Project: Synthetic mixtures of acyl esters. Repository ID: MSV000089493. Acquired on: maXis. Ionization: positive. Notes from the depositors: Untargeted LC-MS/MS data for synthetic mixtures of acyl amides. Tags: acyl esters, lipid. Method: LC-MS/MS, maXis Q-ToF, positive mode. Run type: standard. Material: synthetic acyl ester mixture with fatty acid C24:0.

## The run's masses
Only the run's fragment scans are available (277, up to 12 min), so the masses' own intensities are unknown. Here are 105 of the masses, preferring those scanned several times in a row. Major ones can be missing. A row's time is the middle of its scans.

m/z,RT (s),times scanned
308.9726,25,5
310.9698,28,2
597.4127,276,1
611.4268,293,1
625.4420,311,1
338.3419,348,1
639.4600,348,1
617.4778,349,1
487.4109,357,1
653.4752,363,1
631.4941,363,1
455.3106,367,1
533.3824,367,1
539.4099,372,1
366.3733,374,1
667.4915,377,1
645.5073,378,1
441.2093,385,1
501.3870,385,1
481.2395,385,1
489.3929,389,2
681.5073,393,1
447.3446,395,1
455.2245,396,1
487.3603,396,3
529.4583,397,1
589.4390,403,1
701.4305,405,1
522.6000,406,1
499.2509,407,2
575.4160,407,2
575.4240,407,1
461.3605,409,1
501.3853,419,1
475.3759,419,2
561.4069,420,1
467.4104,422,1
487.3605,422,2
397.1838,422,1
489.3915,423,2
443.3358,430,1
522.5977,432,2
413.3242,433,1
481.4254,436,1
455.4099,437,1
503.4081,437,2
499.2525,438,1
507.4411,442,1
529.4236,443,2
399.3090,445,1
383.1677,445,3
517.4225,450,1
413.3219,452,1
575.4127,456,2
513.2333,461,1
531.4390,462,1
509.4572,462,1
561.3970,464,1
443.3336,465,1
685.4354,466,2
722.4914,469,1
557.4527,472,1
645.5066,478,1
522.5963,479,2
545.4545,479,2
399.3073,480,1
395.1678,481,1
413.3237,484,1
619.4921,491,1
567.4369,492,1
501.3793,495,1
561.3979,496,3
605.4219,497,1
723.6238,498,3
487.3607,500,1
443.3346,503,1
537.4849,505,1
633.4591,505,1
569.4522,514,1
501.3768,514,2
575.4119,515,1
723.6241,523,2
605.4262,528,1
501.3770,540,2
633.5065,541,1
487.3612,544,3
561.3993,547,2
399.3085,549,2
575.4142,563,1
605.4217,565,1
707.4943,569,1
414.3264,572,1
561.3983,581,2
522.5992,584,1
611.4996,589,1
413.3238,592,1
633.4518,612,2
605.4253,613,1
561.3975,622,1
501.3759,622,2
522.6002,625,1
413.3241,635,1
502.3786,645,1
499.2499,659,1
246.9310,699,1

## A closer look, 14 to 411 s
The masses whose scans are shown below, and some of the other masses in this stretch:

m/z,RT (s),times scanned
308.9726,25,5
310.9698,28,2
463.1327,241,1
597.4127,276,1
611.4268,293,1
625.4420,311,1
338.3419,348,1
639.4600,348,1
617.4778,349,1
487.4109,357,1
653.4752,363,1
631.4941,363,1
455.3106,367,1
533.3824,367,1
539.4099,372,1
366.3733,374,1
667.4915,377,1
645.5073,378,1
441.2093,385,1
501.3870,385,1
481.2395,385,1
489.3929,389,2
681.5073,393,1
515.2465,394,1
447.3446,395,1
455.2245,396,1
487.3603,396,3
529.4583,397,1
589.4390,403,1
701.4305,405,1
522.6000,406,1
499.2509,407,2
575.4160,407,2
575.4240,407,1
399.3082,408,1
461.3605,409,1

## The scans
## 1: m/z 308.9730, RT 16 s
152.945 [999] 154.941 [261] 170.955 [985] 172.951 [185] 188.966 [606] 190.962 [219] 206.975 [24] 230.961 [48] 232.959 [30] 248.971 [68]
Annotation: Likely inorganic or metal-containing ion. Estimated probability 0.80.

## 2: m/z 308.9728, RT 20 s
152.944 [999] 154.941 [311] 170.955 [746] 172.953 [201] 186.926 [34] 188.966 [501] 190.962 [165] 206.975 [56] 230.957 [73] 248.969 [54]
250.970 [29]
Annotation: Likely inorganic or metal-containing ion. Estimated probability 0.80.

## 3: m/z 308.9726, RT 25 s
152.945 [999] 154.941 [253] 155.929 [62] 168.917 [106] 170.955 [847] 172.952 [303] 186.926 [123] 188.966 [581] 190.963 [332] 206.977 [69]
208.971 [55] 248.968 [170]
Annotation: Likely inorganic or metal-containing ion. Estimated probability 0.80.

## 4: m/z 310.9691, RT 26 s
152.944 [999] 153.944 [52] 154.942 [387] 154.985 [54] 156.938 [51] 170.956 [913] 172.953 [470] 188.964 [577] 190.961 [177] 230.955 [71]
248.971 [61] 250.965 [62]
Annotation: Likely inorganic or metal-containing ion. Estimated probability 0.80.

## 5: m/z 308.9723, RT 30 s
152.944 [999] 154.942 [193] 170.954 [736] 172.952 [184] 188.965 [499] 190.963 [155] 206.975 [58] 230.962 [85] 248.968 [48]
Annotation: Likely inorganic or metal-containing ion. Estimated probability 0.80.

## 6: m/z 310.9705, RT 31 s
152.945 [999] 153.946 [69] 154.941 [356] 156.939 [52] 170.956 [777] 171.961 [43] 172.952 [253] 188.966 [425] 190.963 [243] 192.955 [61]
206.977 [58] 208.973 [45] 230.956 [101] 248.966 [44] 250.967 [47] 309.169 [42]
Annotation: Likely inorganic or metal-containing ion. Estimated probability 0.80.

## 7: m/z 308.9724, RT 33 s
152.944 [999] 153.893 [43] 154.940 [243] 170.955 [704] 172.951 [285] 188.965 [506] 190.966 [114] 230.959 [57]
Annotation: Likely inorganic or metal-containing ion. Estimated probability 0.80.

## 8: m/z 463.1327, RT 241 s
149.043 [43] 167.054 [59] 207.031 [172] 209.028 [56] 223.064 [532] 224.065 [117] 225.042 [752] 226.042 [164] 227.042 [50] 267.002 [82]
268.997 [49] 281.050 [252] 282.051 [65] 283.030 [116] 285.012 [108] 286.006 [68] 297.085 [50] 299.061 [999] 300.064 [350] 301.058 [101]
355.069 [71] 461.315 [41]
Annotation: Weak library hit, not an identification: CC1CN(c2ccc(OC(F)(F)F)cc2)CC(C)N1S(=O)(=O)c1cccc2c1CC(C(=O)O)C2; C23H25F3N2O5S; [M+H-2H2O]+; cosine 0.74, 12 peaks.

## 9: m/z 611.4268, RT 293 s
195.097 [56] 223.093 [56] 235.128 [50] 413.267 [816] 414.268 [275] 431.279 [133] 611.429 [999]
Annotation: Tentatively C=CCCCCCCCCCC(=O)OC1CCC2(C)C(C1)CC(O)C1C2CC(O)C2(C)C(C(C)CCC(=O)O)CCC12 or a related isomer (C36H60O6, [M+Na]+). Estimated probability 0.53. Likely class: Steroids and steroid derivatives.
Peaks:
- 223.093: C10H16NaO4+
- 431.279: C26H39O5+
- 611.429: C36H60NaO6+ precursor

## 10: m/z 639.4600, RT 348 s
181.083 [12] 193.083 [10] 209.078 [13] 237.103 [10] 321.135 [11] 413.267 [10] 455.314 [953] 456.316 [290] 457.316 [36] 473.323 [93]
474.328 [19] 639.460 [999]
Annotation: Likely formula C38H64O6 ([M+Na]+, ion C38H64NaO6+). Estimated probability 0.71. Likely class: Steroids and steroid derivatives. This ion alone may not settle the call.

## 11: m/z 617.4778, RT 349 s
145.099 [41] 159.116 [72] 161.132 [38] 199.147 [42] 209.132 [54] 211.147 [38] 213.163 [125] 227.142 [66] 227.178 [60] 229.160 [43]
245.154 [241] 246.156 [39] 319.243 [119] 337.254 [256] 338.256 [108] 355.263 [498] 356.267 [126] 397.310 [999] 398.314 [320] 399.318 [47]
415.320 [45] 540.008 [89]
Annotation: Elutes with scan 10, and the two masses fit one molecule, C38H64O6, as [M+Na]+ there and [M+H]+ here. That would make the ion C38H65O6+.
Peaks:
- 159.116: C12H15+
- 199.147: C15H19+
- 209.132: C16H17+
- 213.163: C16H21+
- 227.142: C16H19O+
- 227.178: C17H23+
- 245.154: C16H21O2+
- 319.243: C24H31+
- 337.254: C24H33O+
- 355.263: C24H35O2+
- 397.310: C27H41O2+
- 415.320: C27H43O3+
Possible structures for C38H64O6 [M+H]+ (probability):
- C=CCCCCCCCCC(=O)OC1CCC2(C)C(C1)CC(O)C1C2CC(O)C2(C)C(C(C)CCC(=O)OC(C)C)CCC12 (in silico) (11%)
- CCCCCCCCC=CCCCC(=O)OC1CCC2(C)C(C1)CC(O)C1C2CC(O)C2(C)C(C(C)CCC(=O)O)CCC12 (in silico) (6%)
- none of these (83%)

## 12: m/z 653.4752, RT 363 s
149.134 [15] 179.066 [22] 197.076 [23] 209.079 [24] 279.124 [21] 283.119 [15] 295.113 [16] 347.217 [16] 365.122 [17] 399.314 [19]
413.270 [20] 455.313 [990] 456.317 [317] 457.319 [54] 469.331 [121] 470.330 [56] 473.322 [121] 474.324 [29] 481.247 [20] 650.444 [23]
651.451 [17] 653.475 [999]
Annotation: Likely CCCCC=CCCCCCCCCC(=O)OC1CCC2(C)C(C1)CC(O)C1C2CC(O)C2(C)C(C(C)CCC(=O)O)CCC12 or a close isomer (C39H66O6, [M+Na]+). Estimated probability 0.70. Likely class: Steroids and steroid derivatives. This ion alone may not settle the call.
Peaks:
- 469.331: C30H45O4+
- 473.322: C27H46NaO5+
- 653.475: C39H66NaO6+ precursor

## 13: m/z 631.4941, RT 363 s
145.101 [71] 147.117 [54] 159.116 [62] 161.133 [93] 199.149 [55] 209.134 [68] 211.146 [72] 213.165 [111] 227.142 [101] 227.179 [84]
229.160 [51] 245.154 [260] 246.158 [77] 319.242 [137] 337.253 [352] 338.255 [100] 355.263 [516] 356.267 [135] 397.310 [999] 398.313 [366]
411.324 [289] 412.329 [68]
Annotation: Comes out with scan 12, and the two masses fit one molecule, C39H66O6, as [M+Na]+ there and [M+H]+ here. Likely CCCCC=CCCCCCCCCC(=O)OC1CCC2(C)C(C1)CC(O)C1C2CC(O)C2(C)C(C(C)CCC(=O)O)CCC12 or a close isomer (C39H66O6, [M+H]+). Estimated probability 0.76. Likely class: Steroids and steroid derivatives.
Peaks:
- 145.101: C11H13+
- 147.117: C11H15+
- 159.116: C12H15+
- 161.133: C12H17+
- 199.149: C15H19+
- 227.142: C16H19O+
- 227.179: C17H23+
- 245.154: C16H21O2+
- 319.242: C24H31+
- 337.253: C24H33O+
- 355.263: C24H35O2+
- 397.310: C27H41O2+
- 411.324: C28H43O2+

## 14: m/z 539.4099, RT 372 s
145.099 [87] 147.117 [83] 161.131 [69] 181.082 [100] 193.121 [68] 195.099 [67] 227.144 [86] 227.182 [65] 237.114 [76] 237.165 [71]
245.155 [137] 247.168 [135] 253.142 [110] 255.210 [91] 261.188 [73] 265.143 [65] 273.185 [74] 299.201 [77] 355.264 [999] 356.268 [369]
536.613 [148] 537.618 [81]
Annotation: Composition C35H55O4+; not identified further. Estimated probability 0.91.
Peaks:
- 147.117: C11H15+
- 227.144: C16H19O+
- 247.168: C16H23O2+
- 253.142: C14H21O4+
- 255.210: C19H27+
- 265.143: C15H21O4+
- 273.185: C18H25O2+
- 299.201: C20H27O2+
- 355.264: C24H35O2+

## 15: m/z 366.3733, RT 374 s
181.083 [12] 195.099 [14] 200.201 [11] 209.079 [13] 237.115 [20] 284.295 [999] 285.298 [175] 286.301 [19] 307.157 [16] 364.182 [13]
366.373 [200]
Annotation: Tentatively N-cyclohexyloctadecanamide, CCCCCCCCCCCCCCCCCC(=O)NC1CCCCC1 or a related isomer (C24H47NO, [M+H]+). Estimated probability 0.66.
Peaks:
- 284.295: C18H38NO+ (loss of C6H10)
- 366.373: C24H48NO+ precursor

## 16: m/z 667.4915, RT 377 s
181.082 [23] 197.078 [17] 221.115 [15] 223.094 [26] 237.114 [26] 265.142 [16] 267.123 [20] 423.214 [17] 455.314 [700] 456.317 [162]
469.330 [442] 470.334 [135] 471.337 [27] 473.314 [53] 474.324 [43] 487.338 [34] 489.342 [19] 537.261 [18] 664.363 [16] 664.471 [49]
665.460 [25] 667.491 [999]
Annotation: Tentative composition C40H68NaO6+.
Peaks:
- 469.330: C30H45O4+
- 487.338: C28H48NaO5+
- 667.491: C40H68NaO6+ precursor

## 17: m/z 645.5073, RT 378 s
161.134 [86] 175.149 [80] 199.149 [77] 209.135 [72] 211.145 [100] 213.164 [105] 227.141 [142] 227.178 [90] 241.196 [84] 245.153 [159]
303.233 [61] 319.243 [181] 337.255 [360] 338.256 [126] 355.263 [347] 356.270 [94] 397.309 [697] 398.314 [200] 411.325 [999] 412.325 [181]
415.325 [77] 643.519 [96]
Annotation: Likely formula C40H68O6 ([M+H]+, ion C40H69O6+). Estimated probability 0.81. Likely class: Steroids and steroid derivatives. A better scan would help confirm this.
Peaks:
- 213.164: C16H21+
- 227.178: C17H23+
- 245.153: C16H21O2+
- 319.243: C24H31+
- 355.263: C24H35O2+
- 397.309: C27H41O2+
- 411.325: C28H43O2+
Possible structures for C40H68O6 [M+H]+ (probability):
- CCCCC=CCCCCCCCCC(=O)OC1CCC2(C)C(C1)CC(O)C1C2CC(O)C2(C)C(C(C)CCC(=O)OC)CCC12 (in silico) (13%)
- CCCCCCC=CCCCCCCCC(=O)OC1CCC2(C)C(C1)CC(O)C1C2CC(O)C2(C)C(C(C)CCC(=O)O)CCC12 (4%)
- none of these (83%)

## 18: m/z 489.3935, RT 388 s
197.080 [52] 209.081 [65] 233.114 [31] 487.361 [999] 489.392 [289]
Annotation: Composition C31H53O4+; not identified further. A better scan would help confirm this. Much of the strong signal is not assigned to this ion.

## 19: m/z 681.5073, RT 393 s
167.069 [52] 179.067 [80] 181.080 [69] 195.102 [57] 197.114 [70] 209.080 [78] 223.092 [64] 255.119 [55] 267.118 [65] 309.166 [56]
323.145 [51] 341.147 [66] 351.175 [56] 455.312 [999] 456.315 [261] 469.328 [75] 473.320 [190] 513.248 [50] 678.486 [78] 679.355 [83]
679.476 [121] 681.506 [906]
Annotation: Tentatively CCCCCCC=CCCCCCCCCC(=O)OC1CCC2(C)C(C1)CC(O)C1C2CC(O)C2(C)C(C(C)CCC(=O)O)CCC12 or a related isomer (C41H70O6, [M+Na]+). This ion alone may not settle the call. Estimated probability 0.67.
Peaks:
- 179.067: C8H12NaO3+
- 195.102: C11H15O3+
- 197.114: C9H18NaO3+
- 209.080: C11H13O4+
- 255.119: C11H20NaO5+
- 309.166: C15H26NaO5+
- 323.145: C15H24NaO6+
- 455.312: C27H44NaO4+
- 469.328: C28H46NaO4+
- 681.506: C41H70NaO6+ precursor

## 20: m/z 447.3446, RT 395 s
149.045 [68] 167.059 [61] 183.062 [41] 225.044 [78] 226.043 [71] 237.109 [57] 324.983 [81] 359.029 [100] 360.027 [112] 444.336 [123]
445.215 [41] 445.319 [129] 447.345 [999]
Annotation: Likely siloxane background ion. A better scan would help confirm this. Estimated probability 0.93.

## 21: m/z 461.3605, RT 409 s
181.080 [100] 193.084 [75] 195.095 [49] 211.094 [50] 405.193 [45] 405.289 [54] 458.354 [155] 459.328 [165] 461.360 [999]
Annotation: Tentative composition C27H50NaO4+. This ion alone may not settle the call.

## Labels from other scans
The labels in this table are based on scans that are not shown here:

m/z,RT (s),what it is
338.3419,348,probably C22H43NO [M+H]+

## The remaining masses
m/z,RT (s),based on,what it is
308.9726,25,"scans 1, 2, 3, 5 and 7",probably an inorganic or metal-containing ion
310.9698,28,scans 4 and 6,probably an inorganic or metal-containing ion
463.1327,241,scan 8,no label
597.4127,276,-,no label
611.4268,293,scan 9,"tentatively C=CCCCCCCCCCC(=O)OC1CCC2(C)C(C1)CC(O)C1C2CC(O)C2(C)C(C(C)CCC(=O)O)CCC12 or an isomer, C36H60O6 [M+Na]+"
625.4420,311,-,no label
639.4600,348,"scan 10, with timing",probably [M+Na]+ of the molecule that gives 617.4778 (C38H64O6)
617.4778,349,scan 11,probably C38H64O6 [M+H]+
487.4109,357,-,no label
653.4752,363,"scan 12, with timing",probably [M+Na]+ of the molecule that gives 631.4941 (C39H66O6)
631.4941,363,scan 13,"likely CCCCC=CCCCCCCCCC(=O)OC1CCC2(C)C(C1)CC(O)C1C2CC(O)C2(C)C(C(C)CCC(=O)O)CCC12 or an isomer, C39H66O6 [M+H]+"
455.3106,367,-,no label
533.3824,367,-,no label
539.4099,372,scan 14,C35H55O4+
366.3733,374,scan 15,"tentatively N-cyclohexyloctadecanamide or an isomer, C24H47NO [M+H]+, usually a lab contaminant"
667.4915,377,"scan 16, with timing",probably [M+Na]+ of the molecule that gives 645.5073 (C40H68O6)
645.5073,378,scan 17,probably C40H68O6 [M+H]+
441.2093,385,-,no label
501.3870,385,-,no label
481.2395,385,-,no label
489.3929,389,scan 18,probably C31H53O4+ (the spectrum may be mixed)
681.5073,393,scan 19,"tentatively CCCCCCC=CCCCCCCCCC(=O)OC1CCC2(C)C(C1)CC(O)C1C2CC(O)C2(C)C(C(C)CCC(=O)O)CCC12 or an isomer, C41H70O6 [M+Na]+"
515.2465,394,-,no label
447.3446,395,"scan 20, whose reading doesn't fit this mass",no label
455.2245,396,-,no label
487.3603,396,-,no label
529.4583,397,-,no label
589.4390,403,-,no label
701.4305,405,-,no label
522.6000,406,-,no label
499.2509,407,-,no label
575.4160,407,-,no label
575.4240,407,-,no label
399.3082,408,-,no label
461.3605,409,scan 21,tentatively C27H50NaO4+

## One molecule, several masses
- At 349 s, 2 masses probably come from one molecule, C38H64O6: 617.4778 [M+H]+ and 639.4600 [M+Na]+.
- At 363 s, 2 masses probably come from one molecule, likely CCCCC=CCCCCCCCCC(=O)OC1CCC2(C)C(C1)CC(O)C1C2CC(O)C2(C)C(C(C)CCC(=O)O)CCC12 or an isomer (C39H66O6): 631.4941 [M+H]+ and 653.4752 [M+Na]+.
- At 378 s, 2 masses probably come from one molecule, C40H68O6: 645.5073 [M+H]+ and 667.4915 [M+Na]+.